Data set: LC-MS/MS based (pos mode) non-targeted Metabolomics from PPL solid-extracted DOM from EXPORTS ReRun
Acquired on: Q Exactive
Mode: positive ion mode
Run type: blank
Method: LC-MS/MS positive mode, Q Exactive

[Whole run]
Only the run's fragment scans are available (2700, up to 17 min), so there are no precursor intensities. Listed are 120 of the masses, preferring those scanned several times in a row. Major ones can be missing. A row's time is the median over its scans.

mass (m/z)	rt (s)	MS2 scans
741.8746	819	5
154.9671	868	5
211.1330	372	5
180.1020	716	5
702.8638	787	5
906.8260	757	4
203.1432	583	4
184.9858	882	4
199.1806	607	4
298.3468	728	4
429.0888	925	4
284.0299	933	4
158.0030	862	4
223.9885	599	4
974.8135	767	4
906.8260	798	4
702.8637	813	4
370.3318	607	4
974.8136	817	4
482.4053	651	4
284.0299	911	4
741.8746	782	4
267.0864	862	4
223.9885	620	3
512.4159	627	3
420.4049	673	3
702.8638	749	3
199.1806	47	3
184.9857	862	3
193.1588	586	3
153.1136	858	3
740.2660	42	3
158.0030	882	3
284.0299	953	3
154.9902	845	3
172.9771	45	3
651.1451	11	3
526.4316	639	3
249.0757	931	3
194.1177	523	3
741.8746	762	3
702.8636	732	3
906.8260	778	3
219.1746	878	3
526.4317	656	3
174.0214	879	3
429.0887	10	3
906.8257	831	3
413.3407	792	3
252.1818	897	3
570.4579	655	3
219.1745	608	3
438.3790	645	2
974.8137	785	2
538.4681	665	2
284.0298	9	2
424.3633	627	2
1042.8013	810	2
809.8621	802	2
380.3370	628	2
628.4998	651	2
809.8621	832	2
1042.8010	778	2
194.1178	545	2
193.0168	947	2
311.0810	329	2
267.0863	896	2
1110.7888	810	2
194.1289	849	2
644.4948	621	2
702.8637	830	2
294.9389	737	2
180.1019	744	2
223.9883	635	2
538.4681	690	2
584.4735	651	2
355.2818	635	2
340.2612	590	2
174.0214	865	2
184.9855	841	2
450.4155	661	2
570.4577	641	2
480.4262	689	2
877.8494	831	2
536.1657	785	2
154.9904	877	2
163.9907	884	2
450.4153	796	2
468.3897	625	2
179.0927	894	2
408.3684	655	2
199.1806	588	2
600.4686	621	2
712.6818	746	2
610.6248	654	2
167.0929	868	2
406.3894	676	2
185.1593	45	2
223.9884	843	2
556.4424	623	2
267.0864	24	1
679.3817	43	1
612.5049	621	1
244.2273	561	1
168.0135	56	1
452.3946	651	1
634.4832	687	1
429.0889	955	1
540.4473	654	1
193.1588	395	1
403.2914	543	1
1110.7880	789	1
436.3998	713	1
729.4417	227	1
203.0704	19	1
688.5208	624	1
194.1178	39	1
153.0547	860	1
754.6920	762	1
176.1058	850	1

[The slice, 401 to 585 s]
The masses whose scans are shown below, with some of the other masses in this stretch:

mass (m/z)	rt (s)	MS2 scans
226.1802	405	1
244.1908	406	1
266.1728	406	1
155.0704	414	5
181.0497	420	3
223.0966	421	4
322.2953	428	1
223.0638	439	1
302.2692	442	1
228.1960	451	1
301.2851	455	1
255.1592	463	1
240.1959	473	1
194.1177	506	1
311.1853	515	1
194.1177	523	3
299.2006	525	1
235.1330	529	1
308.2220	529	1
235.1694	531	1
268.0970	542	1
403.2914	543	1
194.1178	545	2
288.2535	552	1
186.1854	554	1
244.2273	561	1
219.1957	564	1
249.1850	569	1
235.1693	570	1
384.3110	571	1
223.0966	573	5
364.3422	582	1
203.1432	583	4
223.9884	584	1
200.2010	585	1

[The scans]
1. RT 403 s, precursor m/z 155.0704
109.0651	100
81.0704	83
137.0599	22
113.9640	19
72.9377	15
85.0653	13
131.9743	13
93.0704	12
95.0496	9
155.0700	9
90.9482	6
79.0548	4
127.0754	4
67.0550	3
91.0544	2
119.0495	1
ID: Ion C8H11O3+, likely [M+H]+ of C8H10O3; structure open. Estimated probability 0.75.
Peak formulas, by exact mass:
- 155.0700 = C8H11O3+ precursor
- 137.0599 = C8H9O2+ (H2O lost)
- 109.0651 = C7H9O+ (CH2O2 lost)
- 95.0496 = C6H7O+ (C2H4O2 lost)
- 93.0704 = C7H9+ (CH2O3 lost)
- 85.0653 = C5H9O+ (C3H2O2 lost)
- 81.0704 = C6H9+ (C2H2O3 lost)

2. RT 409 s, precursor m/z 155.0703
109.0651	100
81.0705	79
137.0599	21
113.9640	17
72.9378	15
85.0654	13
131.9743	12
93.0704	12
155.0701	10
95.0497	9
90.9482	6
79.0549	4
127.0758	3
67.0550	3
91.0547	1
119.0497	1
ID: Ion C8H11O3+, likely [M+H]+ of C8H10O3; structure open. Estimated probability 0.75.
Peak formulas, by exact mass:
- 155.0701 = C8H11O3+ precursor
- 137.0599 = C8H9O2+ (H2O lost)
- 109.0651 = C7H9O+ (CH2O2 lost)
- 95.0497 = C6H7O+ (C2H4O2 lost)
- 93.0704 = C7H9+ (CH2O3 lost)
- 85.0654 = C5H9O+ (C3H2O2 lost)
- 81.0705 = C6H9+ (C2H2O3 lost)
- 79.0549 = C6H7+ (C2H4O3 lost)

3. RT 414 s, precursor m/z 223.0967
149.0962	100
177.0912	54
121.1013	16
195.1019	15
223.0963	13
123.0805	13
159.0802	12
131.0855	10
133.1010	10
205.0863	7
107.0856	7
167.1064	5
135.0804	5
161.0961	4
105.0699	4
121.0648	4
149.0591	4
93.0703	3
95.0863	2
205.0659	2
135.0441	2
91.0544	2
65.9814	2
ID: Ion C12H15O4+, likely [M+H]+ of C12H14O4; structure open. Estimated probability 0.85.
Peak formulas, by exact mass:
- 223.0963 = C12H15O4+ precursor
- 205.0863 = C12H13O3+ (H2O lost)
- 195.1019 = C11H15O3+ (CO lost)
- 177.0912 = C11H13O2+ (CH2O2 lost)
- 167.1064 = C10H15O2+ (C2O2 lost)
- 161.0961 = C11H13O+ (CH2O3 lost)
- 159.0802 = C11H11O+ (CH2O2 + H2O lost)
- 149.0962 = C10H13O+ (C2H2O3 lost)
- 135.0804 = C9H11O+ (C3H4O3 lost)
- 133.1010 = C10H13+ (C2H2O4 lost)
- 131.0855 = C10H11+ (C2H4O4 lost)
- 123.0805 = C8H11O+
- 121.1013 = C9H13+
- 107.0856 = C8H11+
- 105.0699 = C8H9+

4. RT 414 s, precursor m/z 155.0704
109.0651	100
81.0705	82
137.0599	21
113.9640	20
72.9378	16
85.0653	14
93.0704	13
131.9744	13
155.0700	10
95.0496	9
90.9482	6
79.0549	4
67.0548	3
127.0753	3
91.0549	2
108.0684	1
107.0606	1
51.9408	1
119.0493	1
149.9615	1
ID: Ion C8H11O3+, likely [M+H]+ of C8H10O3; structure open. Estimated probability 0.75.
Peak formulas, by exact mass:
- 155.0700 = C8H11O3+ precursor
- 137.0599 = C8H9O2+ (H2O lost)
- 109.0651 = C7H9O+ (CH2O2 lost)
- 95.0496 = C6H7O+ (C2H4O2 lost)
- 93.0704 = C7H9+ (CH2O3 lost)
- 85.0653 = C5H9O+ (C3H2O2 lost)
- 81.0705 = C6H9+ (C2H2O3 lost)
- 79.0549 = C6H7+ (C2H4O3 lost)

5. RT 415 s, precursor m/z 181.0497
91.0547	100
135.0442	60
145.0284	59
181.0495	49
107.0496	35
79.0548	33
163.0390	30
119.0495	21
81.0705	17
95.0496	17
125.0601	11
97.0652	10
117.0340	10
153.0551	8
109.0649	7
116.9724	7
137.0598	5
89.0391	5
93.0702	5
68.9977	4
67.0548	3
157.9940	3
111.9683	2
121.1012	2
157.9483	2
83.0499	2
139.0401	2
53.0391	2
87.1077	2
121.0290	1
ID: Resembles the [M+H]+ spectrum of Cantharidin (CC12C(=O)OC(=O)C1(C)C1CCC2O1, m/z 197.0808); the precursor differs by -CH4. 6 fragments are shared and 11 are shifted. So [M+H]+ of C9H8O4. The scaffold is a hypothesis.
Peak formulas, by exact mass:
- 181.0495 = C9H9O4+ precursor
- 163.0390 = C9H7O3+ (H2O lost)
- 153.0551 = C8H9O3+ (CO lost)
- 137.0598 = C8H9O2+ (CO2 lost)
- 135.0442 = C8H7O2+ (CH2O2 lost)
- 125.0601 = C7H9O2+ (C2O2 lost)
- 121.0290 = C7H5O2+ (C2H4O2 lost)
- 117.0340 = C8H5O+ (CH2O2 + H2O lost)
- 109.0649 = C7H9O+ (C2O3 lost)
- 107.0496 = C7H7O+ (C2H2O3 lost)
- 95.0496 = C6H7O+ (C3H2O3 lost)
- 93.0702 = C7H9+ (C2O4 lost)
- 91.0547 = C7H7+ (C2H2O4 lost)
- 89.0391 = C7H5+ (C2H4O4 lost)
- 83.0499 = C5H7O+ (C4H2O3 lost)
- 81.0705 = C6H9+ (C3O4 lost)
- 79.0548 = C6H7+
- 68.9977 = C3HO2+
- 67.0548 = C5H7+

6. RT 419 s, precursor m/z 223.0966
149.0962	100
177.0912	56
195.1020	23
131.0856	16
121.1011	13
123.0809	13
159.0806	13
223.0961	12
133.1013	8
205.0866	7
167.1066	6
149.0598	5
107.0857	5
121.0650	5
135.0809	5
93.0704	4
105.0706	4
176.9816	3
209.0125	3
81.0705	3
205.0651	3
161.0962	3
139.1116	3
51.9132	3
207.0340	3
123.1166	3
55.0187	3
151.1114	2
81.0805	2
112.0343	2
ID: Ion C12H15O4+, likely [M+H]+ of C12H14O4; structure open. Estimated probability 0.85.
Peak formulas, by exact mass:
- 223.0961 = C12H15O4+ precursor
- 205.0866 = C12H13O3+ (H2O lost)
- 195.1020 = C11H15O3+ (CO lost)
- 177.0912 = C11H13O2+ (CH2O2 lost)
- 167.1066 = C10H15O2+ (C2O2 lost)
- 159.0806 = C11H11O+ (CH2O2 + H2O lost)
- 149.0962 = C10H13O+ (C2H2O3 lost)
- 149.0598 = C9H9O2+ (C3H6O2 lost)
- 135.0809 = C9H11O+ (C3H4O3 lost)
- 133.1013 = C10H13+ (C2H2O4 lost)
- 131.0856 = C10H11+ (C2H4O4 lost)
- 123.0809 = C8H11O+
- 121.1011 = C9H13+
- 121.0650 = C8H9O+
- 107.0857 = C8H11+
- 93.0704 = C7H9+

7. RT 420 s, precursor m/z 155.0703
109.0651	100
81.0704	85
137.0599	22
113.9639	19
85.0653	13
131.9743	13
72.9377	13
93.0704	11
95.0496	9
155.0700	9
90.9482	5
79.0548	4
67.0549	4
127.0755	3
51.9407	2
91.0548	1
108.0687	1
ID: Ion C8H11O3+, likely [M+H]+ of C8H10O3; structure open. Estimated probability 0.75.
Peak formulas, by exact mass:
- 155.0700 = C8H11O3+ precursor
- 137.0599 = C8H9O2+ (H2O lost)
- 109.0651 = C7H9O+ (CH2O2 lost)
- 95.0496 = C6H7O+ (C2H4O2 lost)
- 93.0704 = C7H9+ (CH2O3 lost)
- 85.0653 = C5H9O+ (C3H2O2 lost)
- 81.0704 = C6H9+ (C2H2O3 lost)
- 79.0548 = C6H7+ (C2H4O3 lost)

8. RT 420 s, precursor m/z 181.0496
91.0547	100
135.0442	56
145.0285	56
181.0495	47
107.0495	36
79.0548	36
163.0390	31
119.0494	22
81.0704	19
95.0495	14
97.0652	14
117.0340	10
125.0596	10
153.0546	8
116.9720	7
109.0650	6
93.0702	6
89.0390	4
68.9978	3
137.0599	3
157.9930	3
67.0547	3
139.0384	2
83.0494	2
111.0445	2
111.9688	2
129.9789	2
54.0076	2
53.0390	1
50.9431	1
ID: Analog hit: Cantharidin | CC12C(=O)OC(=O)C1(C)C1CCC2O1 | [M+H]+ | delta -16.0313 | -CH4. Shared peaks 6, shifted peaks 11. That gives C9H8O4 ([M+H]+). The scaffold is a hypothesis.
Peak formulas, by exact mass:
- 181.0495 = C9H9O4+ precursor
- 163.0390 = C9H7O3+ (H2O lost)
- 153.0546 = C8H9O3+ (CO lost)
- 137.0599 = C8H9O2+ (CO2 lost)
- 135.0442 = C8H7O2+ (CH2O2 lost)
- 125.0596 = C7H9O2+ (C2O2 lost)
- 117.0340 = C8H5O+ (CH2O2 + H2O lost)
- 109.0650 = C7H9O+ (C2O3 lost)
- 107.0495 = C7H7O+ (C2H2O3 lost)
- 95.0495 = C6H7O+ (C3H2O3 lost)
- 93.0702 = C7H9+ (C2O4 lost)
- 91.0547 = C7H7+ (C2H2O4 lost)
- 89.0390 = C7H5+ (C2H4O4 lost)
- 83.0494 = C5H7O+ (C4H2O3 lost)
- 81.0704 = C6H9+ (C3O4 lost)
- 79.0548 = C6H7+
- 68.9978 = C3HO2+
- 67.0547 = C5H7+

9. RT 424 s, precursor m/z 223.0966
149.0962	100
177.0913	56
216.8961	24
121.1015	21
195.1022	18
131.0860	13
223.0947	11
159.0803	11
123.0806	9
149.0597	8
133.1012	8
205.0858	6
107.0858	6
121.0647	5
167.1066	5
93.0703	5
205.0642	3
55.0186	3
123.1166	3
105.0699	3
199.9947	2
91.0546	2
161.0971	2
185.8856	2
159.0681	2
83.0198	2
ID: Ion C12H15O4+, likely [M+H]+ of C12H14O4; structure open. Estimated probability 0.85.
Peak formulas, by exact mass:
- 223.0947 = C12H15O4+ precursor
- 205.0858 = C12H13O3+ (H2O lost)
- 195.1022 = C11H15O3+ (CO lost)
- 177.0913 = C11H13O2+ (CH2O2 lost)
- 167.1066 = C10H15O2+ (C2O2 lost)
- 159.0803 = C11H11O+ (CH2O2 + H2O lost)
- 149.0962 = C10H13O+ (C2H2O3 lost)
- 149.0597 = C9H9O2+ (C3H6O2 lost)
- 133.1012 = C10H13+ (C2H2O4 lost)
- 131.0860 = C10H11+ (C2H4O4 lost)
- 123.0806 = C8H11O+
- 121.1015 = C9H13+
- 121.0647 = C8H9O+
- 107.0858 = C8H11+
- 93.0703 = C7H9+

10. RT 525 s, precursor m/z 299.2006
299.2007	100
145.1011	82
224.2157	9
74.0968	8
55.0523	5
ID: Ion formula C20H27O2+; adduct and structure open. Estimated probability 0.90.
Peak formulas, by exact mass:
- 299.2007 = C20H27O2+ precursor
- 145.1011 = C11H13+

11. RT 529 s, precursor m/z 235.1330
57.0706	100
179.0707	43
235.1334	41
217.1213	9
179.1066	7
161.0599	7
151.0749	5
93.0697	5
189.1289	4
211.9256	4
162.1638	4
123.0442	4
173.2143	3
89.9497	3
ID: Ion C14H19O3+, likely [M+H]+ of C14H18O3; structure open. Estimated probability 0.93.
Peak formulas, by exact mass:
- 235.1334 = C14H19O3+ precursor
- 179.1066 = C11H15O2+ (C3H4O lost)
- 179.0707 = C10H11O3+ (C4H8 lost)
- 161.0599 = C10H9O2+ (C4H10O lost)
- 151.0749 = C9H11O2+ (C5H8O lost)
- 93.0697 = C7H9+
- 57.0706 = C4H9+
Ranked candidates for C14H18O3 [M+H]+:
- 0.09 7-tert-butyl-5,8-dihydroxy-3,4-dihydro-2H-naphthalen-1-one, CC(C)(C)c1cc(O)c2c(c1O)C(=O)CCC2
- 0.04 1-(3-acetyl-5-tert-butyl-2-hydroxyphenyl)ethanone, CC(=O)c1cc(C(C)(C)C)cc(C(C)=O)c1O
- 0.04 CC(C)(C)c1cc(C(=O)O)c(O)c2c1CCC2
- 0.83 none of these

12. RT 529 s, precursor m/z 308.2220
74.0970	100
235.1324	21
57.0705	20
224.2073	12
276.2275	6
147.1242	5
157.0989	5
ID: Ion formula C18H30NO3+; adduct and structure open. Estimated probability 0.99.
Peak formulas, by exact mass:
- 74.0970 = C4H12N+
- 57.0705 = C4H9+

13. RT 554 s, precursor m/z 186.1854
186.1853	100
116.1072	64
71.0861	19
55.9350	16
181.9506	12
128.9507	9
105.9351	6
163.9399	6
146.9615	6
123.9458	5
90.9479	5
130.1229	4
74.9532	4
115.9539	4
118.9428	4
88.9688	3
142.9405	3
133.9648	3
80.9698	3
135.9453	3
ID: Ion C11H24NO+, likely [M+H]+ of C11H23NO; structure open. Estimated probability 0.98.
Peak formulas, by exact mass:
- 186.1853 = C11H24NO+ precursor
- 130.1229 = C7H16NO+ (C4H8 lost)
- 116.1072 = C6H14NO+ (C5H10 lost)
- 71.0861 = C5H11+
Ranked candidates for C11H23NO [M+H]+:
- 0.16 3-methyl-N-(2-methylbutyl)pentanamide, CCC(C)CNC(=O)CC(C)CC
- 0.15 CCC(C)CNC(=O)C(C)C(C)C (in silico)
- 0.04 N-[(2S)-2-methylbutyl]hexanamide, CCCCCC(=O)NCC(C)CC
- 0.65 none of these

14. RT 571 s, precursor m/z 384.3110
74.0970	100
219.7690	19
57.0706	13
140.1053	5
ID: Ion formula probably C22H42NO4+. Estimated probability 0.73.
Peak formulas, by exact mass:
- 74.0970 = C4H12N+
- 57.0706 = C4H9+

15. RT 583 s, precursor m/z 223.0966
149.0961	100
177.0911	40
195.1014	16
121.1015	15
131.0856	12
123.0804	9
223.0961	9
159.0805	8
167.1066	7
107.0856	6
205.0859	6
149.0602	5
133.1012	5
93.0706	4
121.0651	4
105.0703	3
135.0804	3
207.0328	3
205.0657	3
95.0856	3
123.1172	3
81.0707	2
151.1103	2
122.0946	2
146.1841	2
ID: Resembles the [M+H]+ spectrum of Cantharidin (CC12C(=O)OC(=O)C1(C)C1CCC2O1, m/z 197.0808); the precursor differs by +C2H2. 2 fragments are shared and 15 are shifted. Formula C12H14O4, [M+H]+. Most simply C2H2 more (two carbons and a double bond), position undetermined. Treat the relationship as a lead only.
Peak formulas, by exact mass:
- 223.0961 = C12H15O4+ precursor
- 205.0859 = C12H13O3+ (H2O lost)
- 195.1014 = C11H15O3+ (CO lost)
- 177.0911 = C11H13O2+ (CH2O2 lost)
- 167.1066 = C10H15O2+ (C2O2 lost)
- 159.0805 = C11H11O+ (CH2O2 + H2O lost)
- 149.0961 = C10H13O+ (C2H2O3 lost)
- 149.0602 = C9H9O2+ (C3H6O2 lost)
- 135.0804 = C9H11O+ (C3H4O3 lost)
- 133.1012 = C10H13+ (C2H2O4 lost)
- 131.0856 = C10H11+ (C2H4O4 lost)
- 123.1172 = C9H15+ (C3O4 lost)
- 123.0804 = C8H11O+
- 121.1015 = C9H13+
- 121.0651 = C8H9O+
- 107.0856 = C8H11+
- 105.0703 = C8H9+
- 95.0856 = C7H11+
- 93.0706 = C7H9+
- 81.0707 = C6H9+

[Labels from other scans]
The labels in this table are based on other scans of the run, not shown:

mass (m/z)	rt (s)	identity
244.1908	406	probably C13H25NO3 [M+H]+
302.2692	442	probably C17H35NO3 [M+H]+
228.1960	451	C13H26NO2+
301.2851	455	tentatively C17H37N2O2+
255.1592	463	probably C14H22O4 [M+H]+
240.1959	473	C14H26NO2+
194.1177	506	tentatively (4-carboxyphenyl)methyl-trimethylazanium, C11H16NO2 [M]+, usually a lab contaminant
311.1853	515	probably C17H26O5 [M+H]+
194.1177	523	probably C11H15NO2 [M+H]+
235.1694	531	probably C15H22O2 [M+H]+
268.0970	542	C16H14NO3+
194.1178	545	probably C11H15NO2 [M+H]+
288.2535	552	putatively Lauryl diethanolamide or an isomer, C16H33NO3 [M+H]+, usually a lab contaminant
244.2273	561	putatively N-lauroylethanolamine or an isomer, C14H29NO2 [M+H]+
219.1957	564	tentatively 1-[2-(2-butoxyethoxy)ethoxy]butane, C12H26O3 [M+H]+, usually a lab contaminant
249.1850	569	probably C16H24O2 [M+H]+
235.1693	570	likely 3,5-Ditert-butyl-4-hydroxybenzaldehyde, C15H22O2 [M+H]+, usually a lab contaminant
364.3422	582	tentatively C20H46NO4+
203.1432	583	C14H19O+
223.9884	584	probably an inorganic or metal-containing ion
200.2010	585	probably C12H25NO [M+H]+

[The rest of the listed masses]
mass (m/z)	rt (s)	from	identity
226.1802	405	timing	probably [M+H-H2O]+ of the molecule that gives 244.1908 (C13H25NO3)
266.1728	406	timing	probably [M+Na]+ of the molecule that gives 244.1908 (C13H25NO3)
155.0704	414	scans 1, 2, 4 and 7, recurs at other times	probably C8H10O3 [M+H]+ (perhaps background, or a peak's tail)
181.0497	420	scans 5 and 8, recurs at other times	probably C9H8O4 [M+H]+ (perhaps background, or a peak's tail)
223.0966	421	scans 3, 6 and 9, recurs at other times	probably C12H14O4 [M+H]+ (perhaps background, or a peak's tail)
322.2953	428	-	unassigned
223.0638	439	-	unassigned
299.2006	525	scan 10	C20H27O2+
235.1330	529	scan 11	probably C14H18O3 [M+H]+
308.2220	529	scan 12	C18H30NO3+
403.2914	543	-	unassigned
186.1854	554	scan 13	probably C11H23NO [M+H]+
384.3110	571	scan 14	tentatively C22H42NO4+
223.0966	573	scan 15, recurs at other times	probably C12H14O4 [M+H]+ (perhaps background, or a peak's tail)

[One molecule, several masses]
- At 406 s, 3 masses probably come from one molecule, C13H25NO3: 244.1908 [M+H]+, 266.1728 [M+Na]+ and 226.1802 [M+H-H2O]+.